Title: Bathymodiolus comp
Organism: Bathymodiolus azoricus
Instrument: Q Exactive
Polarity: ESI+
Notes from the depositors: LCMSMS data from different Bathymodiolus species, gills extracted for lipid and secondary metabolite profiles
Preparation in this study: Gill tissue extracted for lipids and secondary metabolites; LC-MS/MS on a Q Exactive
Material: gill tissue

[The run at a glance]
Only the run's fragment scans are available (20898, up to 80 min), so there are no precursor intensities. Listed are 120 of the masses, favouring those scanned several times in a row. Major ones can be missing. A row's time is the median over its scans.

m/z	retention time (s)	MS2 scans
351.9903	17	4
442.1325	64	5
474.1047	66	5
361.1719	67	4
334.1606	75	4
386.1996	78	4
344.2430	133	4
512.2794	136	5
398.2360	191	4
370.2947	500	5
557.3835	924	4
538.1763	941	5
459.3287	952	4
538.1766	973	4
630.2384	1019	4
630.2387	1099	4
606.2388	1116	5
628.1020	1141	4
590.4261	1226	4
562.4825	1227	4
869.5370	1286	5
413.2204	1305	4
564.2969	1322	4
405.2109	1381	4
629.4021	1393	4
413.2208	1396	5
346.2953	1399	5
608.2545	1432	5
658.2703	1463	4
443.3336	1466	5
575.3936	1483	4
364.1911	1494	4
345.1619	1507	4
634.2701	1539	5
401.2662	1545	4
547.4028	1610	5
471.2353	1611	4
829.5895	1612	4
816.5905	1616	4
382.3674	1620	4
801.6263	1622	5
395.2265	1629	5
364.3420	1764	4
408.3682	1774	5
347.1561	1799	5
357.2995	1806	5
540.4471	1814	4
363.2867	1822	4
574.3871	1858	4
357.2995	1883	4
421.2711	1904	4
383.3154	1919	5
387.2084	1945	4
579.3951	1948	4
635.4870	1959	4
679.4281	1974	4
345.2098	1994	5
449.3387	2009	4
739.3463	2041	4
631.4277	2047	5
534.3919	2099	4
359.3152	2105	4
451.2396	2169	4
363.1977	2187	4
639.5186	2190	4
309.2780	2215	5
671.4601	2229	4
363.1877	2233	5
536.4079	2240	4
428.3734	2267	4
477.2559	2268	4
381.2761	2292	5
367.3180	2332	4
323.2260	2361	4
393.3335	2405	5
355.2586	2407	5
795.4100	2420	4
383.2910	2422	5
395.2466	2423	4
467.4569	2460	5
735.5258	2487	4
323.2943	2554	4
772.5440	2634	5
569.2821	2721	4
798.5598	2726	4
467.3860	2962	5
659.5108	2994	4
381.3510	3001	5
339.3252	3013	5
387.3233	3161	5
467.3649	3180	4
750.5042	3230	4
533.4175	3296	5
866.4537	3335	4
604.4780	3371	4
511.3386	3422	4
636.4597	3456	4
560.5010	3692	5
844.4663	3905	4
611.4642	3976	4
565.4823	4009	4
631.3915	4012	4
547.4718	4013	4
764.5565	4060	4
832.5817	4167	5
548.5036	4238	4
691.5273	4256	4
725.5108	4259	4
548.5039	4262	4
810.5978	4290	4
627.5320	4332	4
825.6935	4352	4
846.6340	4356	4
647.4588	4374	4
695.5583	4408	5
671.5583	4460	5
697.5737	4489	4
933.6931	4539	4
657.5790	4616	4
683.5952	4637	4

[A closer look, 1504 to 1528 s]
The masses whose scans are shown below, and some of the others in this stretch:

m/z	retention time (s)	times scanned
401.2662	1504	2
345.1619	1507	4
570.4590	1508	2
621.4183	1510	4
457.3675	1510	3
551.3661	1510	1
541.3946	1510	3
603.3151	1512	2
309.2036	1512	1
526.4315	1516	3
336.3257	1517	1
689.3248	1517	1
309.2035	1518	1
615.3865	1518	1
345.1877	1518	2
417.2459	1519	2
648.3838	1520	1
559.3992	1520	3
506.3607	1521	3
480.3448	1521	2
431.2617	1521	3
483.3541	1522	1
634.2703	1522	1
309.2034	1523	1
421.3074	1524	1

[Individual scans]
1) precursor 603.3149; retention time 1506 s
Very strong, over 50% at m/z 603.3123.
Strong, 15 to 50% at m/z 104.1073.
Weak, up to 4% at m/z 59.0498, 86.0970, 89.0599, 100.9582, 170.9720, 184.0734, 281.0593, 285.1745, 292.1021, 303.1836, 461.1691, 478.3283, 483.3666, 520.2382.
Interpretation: Low-mass fragments fit 104.1073 C5H14NO+, 89.0599 C4H9O2+, 86.0970 C5H12N+, 59.0498 C3H7O+. Often a marker: 104.1073 (choline); isomers are possible. Formula: undetermined. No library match.

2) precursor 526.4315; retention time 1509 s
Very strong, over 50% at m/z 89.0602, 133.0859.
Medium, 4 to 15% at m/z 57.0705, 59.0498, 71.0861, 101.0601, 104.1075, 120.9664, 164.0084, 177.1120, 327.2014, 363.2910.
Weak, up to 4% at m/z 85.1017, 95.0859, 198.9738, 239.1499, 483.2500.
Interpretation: Assigned product ions: 101.0601 C5H9O2+, 71.0861 C5H11+. Tentatively CCCCCCCCCCCCCOCCOCCOCCOCCOCCOCCOCCO or a related isomer (C27H56O8, [M+NH4]+). Likely class: Organooxygen compounds.

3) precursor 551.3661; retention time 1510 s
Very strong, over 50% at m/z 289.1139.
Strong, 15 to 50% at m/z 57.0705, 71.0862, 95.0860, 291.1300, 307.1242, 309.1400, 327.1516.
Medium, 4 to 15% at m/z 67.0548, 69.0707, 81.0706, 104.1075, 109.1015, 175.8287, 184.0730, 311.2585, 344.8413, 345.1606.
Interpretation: Low-mass fragments fit 109.1015 C8H13+, 95.0860 C7H11+, 71.0862 C5H11+, 67.0548 C5H7+, 57.0705 C4H9+. Formula: undetermined. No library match.

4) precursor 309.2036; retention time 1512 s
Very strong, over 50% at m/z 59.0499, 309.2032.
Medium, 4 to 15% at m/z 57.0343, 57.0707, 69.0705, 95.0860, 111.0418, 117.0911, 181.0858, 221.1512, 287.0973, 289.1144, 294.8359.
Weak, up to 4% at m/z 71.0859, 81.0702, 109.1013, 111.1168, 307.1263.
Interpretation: Assigned ions: 117.0911 C6H13O2+, 59.0499 C3H7O+. Tentatively 3-butanoyloxydodecanoic acid, CCCCCCCCCC(CC(=O)O)OC(=O)CCC or a related isomer (C16H30O4, [M+Na]+).
Ranked candidates for C16H30O4 [M+Na]+: 3-butanoyloxydodecanoic acid, CCCCCCCCCC(CC(=O)O)OC(=O)CCC 0.38; something else 0.62

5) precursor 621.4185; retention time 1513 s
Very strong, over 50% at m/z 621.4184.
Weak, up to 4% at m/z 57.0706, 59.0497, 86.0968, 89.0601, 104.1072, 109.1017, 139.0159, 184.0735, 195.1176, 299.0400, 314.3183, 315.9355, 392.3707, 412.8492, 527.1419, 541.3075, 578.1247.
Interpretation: Low-mass fragments fit 109.1017 C8H13+, 104.1072 C5H14NO+, 89.0601 C4H9O2+, 59.0497 C3H7O+, 57.0706 C4H9+. Often a marker: 104.1072 (choline), 89.0601 (polyethylene glycol unit); isomers are possible. Formula: undetermined. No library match.

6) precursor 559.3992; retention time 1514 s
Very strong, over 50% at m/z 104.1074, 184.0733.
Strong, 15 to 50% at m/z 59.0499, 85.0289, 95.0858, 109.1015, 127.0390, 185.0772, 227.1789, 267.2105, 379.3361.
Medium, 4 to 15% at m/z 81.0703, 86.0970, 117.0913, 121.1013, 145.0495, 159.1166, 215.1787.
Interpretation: Precursor loses C6H12O6 to 379.3361. Low-mass fragments fit 127.0390 C6H7O3+, 109.1015 C8H13+, 104.1074 C5H14NO+, 85.0289 C4H5O2+, 59.0499 C3H7O+. Often a marker: 104.1074 (choline); isomers are possible. Formula: undetermined. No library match.

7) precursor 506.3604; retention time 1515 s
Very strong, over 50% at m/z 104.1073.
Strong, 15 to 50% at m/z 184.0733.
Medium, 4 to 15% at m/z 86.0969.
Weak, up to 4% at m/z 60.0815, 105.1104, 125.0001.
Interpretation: Assigned product ions: 184.0733 C5H15NO4P+, 104.1073 C5H14NO+. Likely the lipid LPC O-18:2 (C26H52NO6P, [M+H]+).

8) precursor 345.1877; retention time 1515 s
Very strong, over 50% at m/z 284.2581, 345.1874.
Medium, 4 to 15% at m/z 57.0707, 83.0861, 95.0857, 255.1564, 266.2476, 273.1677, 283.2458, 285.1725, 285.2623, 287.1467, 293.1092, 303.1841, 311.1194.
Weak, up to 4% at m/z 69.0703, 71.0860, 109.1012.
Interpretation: Low-mass fragments fit 95.0857 C7H11+, 57.0707 C4H9+. Formula: undetermined. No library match.

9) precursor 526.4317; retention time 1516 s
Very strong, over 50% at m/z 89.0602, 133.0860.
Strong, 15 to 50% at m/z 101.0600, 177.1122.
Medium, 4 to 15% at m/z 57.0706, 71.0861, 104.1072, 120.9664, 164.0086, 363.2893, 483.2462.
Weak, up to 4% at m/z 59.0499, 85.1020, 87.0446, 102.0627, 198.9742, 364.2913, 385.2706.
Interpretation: Assigned product ions: 101.0600 C5H9O2+, 71.0861 C5H11+, 57.0706 C4H9+. Tentatively CCCCCCCCCCCCCOCCOCCOCCOCCOCCOCCOCCO or a related isomer (C27H56O8, [M+NH4]+). Likely class: Organooxygen compounds.

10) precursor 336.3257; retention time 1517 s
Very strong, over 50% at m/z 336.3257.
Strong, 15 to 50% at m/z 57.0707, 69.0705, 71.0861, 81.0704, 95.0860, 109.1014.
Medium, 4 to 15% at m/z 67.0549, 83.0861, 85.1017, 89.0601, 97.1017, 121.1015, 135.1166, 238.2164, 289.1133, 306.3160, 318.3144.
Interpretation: Precursor loses CH2O to 306.3160. Assigned ions: 95.0860 C7H11+, 71.0861 C5H11+, 57.0707 C4H9+. Tentative composition C22H42NO+.

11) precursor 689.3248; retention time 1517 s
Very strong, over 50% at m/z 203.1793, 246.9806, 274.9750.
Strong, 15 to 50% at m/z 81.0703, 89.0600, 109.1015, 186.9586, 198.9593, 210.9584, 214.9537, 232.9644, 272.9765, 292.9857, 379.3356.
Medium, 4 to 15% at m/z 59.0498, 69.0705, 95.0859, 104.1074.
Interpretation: Low-mass fragments fit 109.1015 C8H13+, 95.0859 C7H11+, 89.0600 C4H9O2+, 81.0703 C6H9+, 59.0498 C3H7O+. Often a marker: 89.0600 (polyethylene glycol unit); isomers are possible. Formula: undetermined. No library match.

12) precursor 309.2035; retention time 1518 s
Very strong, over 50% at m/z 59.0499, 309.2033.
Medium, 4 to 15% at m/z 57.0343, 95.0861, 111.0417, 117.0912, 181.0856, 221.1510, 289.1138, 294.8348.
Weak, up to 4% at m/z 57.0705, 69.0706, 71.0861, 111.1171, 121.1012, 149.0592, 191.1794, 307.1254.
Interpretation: Assigned ions: 117.0912 C6H13O2+, 59.0499 C3H7O+. [M+Na]+ of C16H30O4; best candidate, uncertain: 2,2,4-Trimethyl-1,3-pentadienol diisobutyrate, CC(C)C(=O)OCC(C)(C)C(OC(=O)C(C)C)C(C)C.
Ranked candidates for C16H30O4 [M+Na]+: 2,2,4-Trimethyl-1,3-pentadienol diisobutyrate, CC(C)C(=O)OCC(C)(C)C(OC(=O)C(C)C)C(C)C 0.50; something else 0.50

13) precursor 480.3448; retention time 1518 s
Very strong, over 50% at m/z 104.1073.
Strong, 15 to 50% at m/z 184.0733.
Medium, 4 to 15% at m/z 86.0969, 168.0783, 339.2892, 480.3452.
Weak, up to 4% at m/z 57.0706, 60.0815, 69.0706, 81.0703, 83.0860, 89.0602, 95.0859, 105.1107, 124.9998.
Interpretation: Assigned product ions: 184.0733 C5H15NO4P+, 104.1073 C5H14NO+. Ion C24H51NO6P+, likely [M+H]+ of C24H50NO6P; structure open. Likely class: Glycerophospholipids.

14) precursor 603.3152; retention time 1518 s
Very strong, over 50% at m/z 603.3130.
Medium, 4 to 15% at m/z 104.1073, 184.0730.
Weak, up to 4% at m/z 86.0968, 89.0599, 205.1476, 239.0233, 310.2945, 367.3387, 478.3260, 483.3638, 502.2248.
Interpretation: Low-mass fragments fit 104.1073 C5H14NO+, 89.0599 C4H9O2+, 86.0968 C5H12N+. Often a marker: 104.1073 (choline); isomers are possible. Formula: undetermined. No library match.

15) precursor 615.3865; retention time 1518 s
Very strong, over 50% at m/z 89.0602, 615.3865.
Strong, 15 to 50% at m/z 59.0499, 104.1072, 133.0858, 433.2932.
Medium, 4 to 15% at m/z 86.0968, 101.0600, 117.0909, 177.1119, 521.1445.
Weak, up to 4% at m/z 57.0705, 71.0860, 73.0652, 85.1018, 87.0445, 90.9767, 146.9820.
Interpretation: Low-mass fragments fit 104.1072 C5H14NO+, 101.0600 C5H9O2+, 89.0602 C4H9O2+, 86.0968 C5H12N+, 59.0499 C3H7O+. Often a marker: 104.1072 (choline), 89.0602 (polyethylene glycol unit); isomers are possible. Tentative formulas, best first: C31H55N2O10+ 0.17. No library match.

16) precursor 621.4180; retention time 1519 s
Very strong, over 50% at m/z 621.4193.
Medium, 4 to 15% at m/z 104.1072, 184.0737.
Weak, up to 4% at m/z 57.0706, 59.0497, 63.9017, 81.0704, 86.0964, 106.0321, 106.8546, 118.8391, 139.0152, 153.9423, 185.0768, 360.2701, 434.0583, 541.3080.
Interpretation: Low-mass fragments fit 104.1072 C5H14NO+, 86.0964 C5H12N+, 81.0704 C6H9+, 59.0497 C3H7O+, 57.0706 C4H9+. Often a marker: 104.1072 (choline); isomers are possible. Formula: undetermined. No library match.

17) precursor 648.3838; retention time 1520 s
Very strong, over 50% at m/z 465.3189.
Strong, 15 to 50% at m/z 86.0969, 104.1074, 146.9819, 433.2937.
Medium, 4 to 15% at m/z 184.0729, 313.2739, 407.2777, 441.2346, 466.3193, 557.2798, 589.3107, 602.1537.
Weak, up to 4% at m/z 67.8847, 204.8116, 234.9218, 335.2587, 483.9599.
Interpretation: Precursor loses C3H9N to 589.3107. Low-mass fragments fit 104.1074 C5H14NO+, 86.0969 C5H12N+. Often a marker: 104.1074 (choline); isomers are possible. Tentative formulas, best first: C30H60NNaO10P+ 0.37. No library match. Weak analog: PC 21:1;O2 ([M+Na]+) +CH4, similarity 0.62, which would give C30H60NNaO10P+.

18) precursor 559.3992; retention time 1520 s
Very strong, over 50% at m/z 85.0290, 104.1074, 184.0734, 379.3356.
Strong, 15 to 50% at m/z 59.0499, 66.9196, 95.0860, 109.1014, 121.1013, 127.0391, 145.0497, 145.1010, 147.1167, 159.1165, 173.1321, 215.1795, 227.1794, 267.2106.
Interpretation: Precursor loses C6H12O6 to 379.3356. Low-mass fragments fit 127.0391 C6H7O3+, 109.1014 C8H13+, 104.1074 C5H14NO+, 85.0290 C4H5O2+, 59.0499 C3H7O+. Often a marker: 104.1074 (choline); isomers are possible. Formula: undetermined. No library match.

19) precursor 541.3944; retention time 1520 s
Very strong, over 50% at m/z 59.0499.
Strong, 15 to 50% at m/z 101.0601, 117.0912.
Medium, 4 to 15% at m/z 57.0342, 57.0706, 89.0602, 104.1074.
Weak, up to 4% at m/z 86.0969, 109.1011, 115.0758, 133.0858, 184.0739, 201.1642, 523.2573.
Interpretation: Fragments: 117.0912 C6H13O2+, 59.0499 C3H7O+. Likely PPG (9), CC(O)COC(C)COC(C)COC(C)COC(C)COC(C)COC(C)COC(C)COC(C)CO or a close isomer (C27H56O10, [M+H]+). Likely class: Organooxygen compounds.
Ranked candidates for C27H56O10 [M+H]+: PPG (9), CC(O)COC(C)COC(C)COC(C)COC(C)COC(C)COC(C)COC(C)COC(C)CO 0.38; something else 0.62

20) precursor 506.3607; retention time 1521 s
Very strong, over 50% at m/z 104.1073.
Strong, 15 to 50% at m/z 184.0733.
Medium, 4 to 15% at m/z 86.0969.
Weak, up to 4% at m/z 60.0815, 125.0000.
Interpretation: Assigned product ions: 184.0733 C5H15NO4P+, 104.1073 C5H14NO+, 86.0969 C5H12N+. Likely the lipid LPC O-18:2 (C26H52NO6P, [M+H]+).

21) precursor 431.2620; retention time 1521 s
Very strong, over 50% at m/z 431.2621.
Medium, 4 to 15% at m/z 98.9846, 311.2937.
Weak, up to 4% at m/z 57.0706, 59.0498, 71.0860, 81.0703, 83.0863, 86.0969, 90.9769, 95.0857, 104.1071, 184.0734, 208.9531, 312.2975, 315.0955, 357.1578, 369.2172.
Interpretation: Low-mass fragments fit 104.1071 C5H14NO+, 95.0857 C7H11+, 86.0969 C5H12N+, 81.0703 C6H9+, 71.0860 C5H11+. Formula: undetermined. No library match.

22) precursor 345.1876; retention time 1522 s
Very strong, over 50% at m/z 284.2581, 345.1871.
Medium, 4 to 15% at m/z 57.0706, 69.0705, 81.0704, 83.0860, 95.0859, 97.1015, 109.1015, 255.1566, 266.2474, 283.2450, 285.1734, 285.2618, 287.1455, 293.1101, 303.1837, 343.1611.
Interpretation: Low-mass fragments fit 97.1015 C7H13+, 95.0859 C7H11+, 83.0860 C6H11+, 81.0704 C6H9+, 69.0705 C5H9+. Formula: undetermined. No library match.

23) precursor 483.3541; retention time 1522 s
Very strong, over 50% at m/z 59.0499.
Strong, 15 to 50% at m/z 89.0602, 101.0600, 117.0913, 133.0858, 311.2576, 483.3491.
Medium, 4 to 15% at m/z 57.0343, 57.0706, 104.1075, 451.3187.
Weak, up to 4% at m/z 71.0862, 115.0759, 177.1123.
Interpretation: Assigned ions: 117.0913 C6H13O2+, 59.0499 C3H7O+. Likely PPG (8), CC(O)COC(C)COC(C)COC(C)COC(C)COC(C)COC(C)COC(C)CO or a close isomer (C24H50O9, [M+H]+). Likely class: Organooxygen compounds.
Ranked candidates for C24H50O9 [M+H]+: PPG (8), CC(O)COC(C)COC(C)COC(C)COC(C)COC(C)COC(C)COC(C)CO 0.25; CC(O)COC(C)COC(C)COC(C)COCC(C)OCC(C)OCC(C)OCC(C)O 0.12; something else 0.63

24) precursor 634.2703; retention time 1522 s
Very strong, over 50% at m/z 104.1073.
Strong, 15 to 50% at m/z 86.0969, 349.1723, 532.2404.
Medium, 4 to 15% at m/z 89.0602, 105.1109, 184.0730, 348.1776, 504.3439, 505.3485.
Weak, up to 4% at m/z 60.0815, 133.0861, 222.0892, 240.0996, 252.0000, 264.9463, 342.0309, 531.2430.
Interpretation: Low-mass fragments fit 104.1073 C5H14NO+, 89.0602 C4H9O2+, 86.0969 C5H12N+. Often a marker: 104.1073 (choline); isomers are possible. Formula: undetermined. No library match.

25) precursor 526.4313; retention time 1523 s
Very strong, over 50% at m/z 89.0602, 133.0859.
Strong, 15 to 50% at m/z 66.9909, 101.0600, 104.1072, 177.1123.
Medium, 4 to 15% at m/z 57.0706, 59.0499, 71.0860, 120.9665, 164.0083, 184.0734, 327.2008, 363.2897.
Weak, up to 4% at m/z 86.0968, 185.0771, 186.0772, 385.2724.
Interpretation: Tentatively CCCCCCCCCCCCCOCCOCCOCCOCCOCCOCCOCCO or a related isomer (C27H56O8, [M+NH4]+). Likely class: Organooxygen compounds. This scan alone may not settle the call.

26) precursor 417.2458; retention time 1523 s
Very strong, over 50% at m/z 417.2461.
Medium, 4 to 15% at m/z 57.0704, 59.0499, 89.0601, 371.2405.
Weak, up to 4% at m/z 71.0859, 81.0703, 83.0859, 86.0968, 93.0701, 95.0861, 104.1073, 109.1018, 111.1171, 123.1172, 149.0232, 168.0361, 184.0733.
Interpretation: Precursor loses CH2O2 to 371.2405. Low-mass fragments fit 104.1073 C5H14NO+, 95.0861 C7H11+, 89.0601 C4H9O2+, 59.0499 C3H7O+, 57.0704 C4H9+. Often a marker: 104.1073 (choline), 89.0601 (polyethylene glycol unit); isomers are possible. Formula: undetermined. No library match.

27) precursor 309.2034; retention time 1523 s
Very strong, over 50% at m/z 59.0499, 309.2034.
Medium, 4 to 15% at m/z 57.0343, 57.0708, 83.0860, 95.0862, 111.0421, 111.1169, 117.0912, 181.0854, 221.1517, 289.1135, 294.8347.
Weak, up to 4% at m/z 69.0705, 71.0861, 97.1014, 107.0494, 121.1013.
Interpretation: Assigned ions: 221.1517 C12H22NaO2+, 117.0912 C6H13O2+, 59.0499 C3H7O+. Ion C16H30NaO4+, likely [M+Na]+ of C16H30O4; structure open.
Ranked candidates for C16H30O4 [M+Na]+: 3-butanoyloxydodecanoic acid, CCCCCCCCCC(CC(=O)O)OC(=O)CCC 0.15; CCCCCCCCCCC(OC(=O)CCC)C(=O)O (in silico) 0.03; something else 0.82

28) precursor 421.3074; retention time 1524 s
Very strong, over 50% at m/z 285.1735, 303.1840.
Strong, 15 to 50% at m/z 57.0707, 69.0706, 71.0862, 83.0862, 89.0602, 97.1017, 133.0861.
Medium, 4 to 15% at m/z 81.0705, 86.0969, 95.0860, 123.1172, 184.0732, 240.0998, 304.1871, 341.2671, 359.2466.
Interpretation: Low-mass fragments fit 133.0861 C6H13O3+, 97.1017 C7H13+, 89.0602 C4H9O2+, 71.0862 C5H11+, 57.0707 C4H9+. Often a marker: 133.0861 (polyethylene glycol unit), 89.0602 (polyethylene glycol unit); isomers are possible. Formula: undetermined. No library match.

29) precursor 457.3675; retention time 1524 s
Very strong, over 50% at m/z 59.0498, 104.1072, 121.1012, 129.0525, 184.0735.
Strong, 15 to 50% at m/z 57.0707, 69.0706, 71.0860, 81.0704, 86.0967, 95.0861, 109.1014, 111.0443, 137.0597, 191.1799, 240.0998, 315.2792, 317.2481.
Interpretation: Low-mass fragments fit 121.1012 C9H13+, 111.0443 C6H7O2+, 104.1072 C5H14NO+, 81.0704 C6H9+, 59.0498 C3H7O+. Often a marker: 104.1072 (choline); isomers are possible. Formula: undetermined. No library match.

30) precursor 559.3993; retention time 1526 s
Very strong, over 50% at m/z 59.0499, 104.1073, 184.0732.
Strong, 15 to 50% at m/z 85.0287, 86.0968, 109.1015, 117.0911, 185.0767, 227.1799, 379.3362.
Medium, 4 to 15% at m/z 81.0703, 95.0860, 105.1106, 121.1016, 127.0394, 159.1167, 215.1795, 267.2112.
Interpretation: Precursor loses C6H12O6 to 379.3362. Low-mass fragments fit 109.1015 C8H13+, 104.1073 C5H14NO+, 86.0968 C5H12N+, 85.0287 C4H5O2+, 59.0499 C3H7O+. Often a marker: 104.1073 (choline); isomers are possible. Formula: undetermined. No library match.

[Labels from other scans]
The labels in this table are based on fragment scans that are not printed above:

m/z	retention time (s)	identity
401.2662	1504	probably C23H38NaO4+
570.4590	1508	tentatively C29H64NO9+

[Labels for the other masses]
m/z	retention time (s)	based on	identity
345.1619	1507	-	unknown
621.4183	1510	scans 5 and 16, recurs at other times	unknown (perhaps background, or a peak's tail)
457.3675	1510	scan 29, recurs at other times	unknown (perhaps background, or a peak's tail)
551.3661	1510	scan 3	unknown
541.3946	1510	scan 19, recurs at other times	likely PPG (9) or an isomer, C27H56O10 [M+H]+, usually a lab contaminant (perhaps background, or a peak's tail)
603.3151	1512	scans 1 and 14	unknown
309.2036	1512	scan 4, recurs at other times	tentatively 3-butanoyloxydodecanoic acid or an isomer, C16H30O4 [M+Na]+ (perhaps background, or a peak's tail)
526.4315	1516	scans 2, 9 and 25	tentatively CCCCCCCCCCCCCOCCOCCOCCOCCOCCOCCOCCO or an isomer, C27H56O8 [M+NH4]+, usually a lab contaminant
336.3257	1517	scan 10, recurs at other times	tentatively C22H42NO+ (perhaps background, or a peak's tail)
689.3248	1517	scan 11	unknown
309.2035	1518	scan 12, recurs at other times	tentatively 2,2,4-Trimethyl-1,3-pentadienol diisobutyrate, C16H30O4 [M+Na]+, usually a lab contaminant (perhaps background, or a peak's tail)
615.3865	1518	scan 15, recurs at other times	unknown (perhaps background, or a peak's tail)
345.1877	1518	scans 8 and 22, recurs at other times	unknown (perhaps background, or a peak's tail)
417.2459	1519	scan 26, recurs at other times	unknown (perhaps background, or a peak's tail)
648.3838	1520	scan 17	unknown
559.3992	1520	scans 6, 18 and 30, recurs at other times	unknown (perhaps background, or a peak's tail)
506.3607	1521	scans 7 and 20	likely LPC O-18:2, C26H52NO6P [M+H]+
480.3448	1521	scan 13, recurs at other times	probably C24H50NO6P [M+H]+ (perhaps background, or a peak's tail)
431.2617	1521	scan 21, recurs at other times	unknown (perhaps background, or a peak's tail)
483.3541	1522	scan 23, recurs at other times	likely PPG (8) or an isomer, C24H50O9 [M+H]+, usually a lab contaminant (perhaps background, or a peak's tail)
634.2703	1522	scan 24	unknown
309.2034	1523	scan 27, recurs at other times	probably C16H30O4 [M+Na]+ (perhaps background, or a peak's tail)
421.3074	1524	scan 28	unknown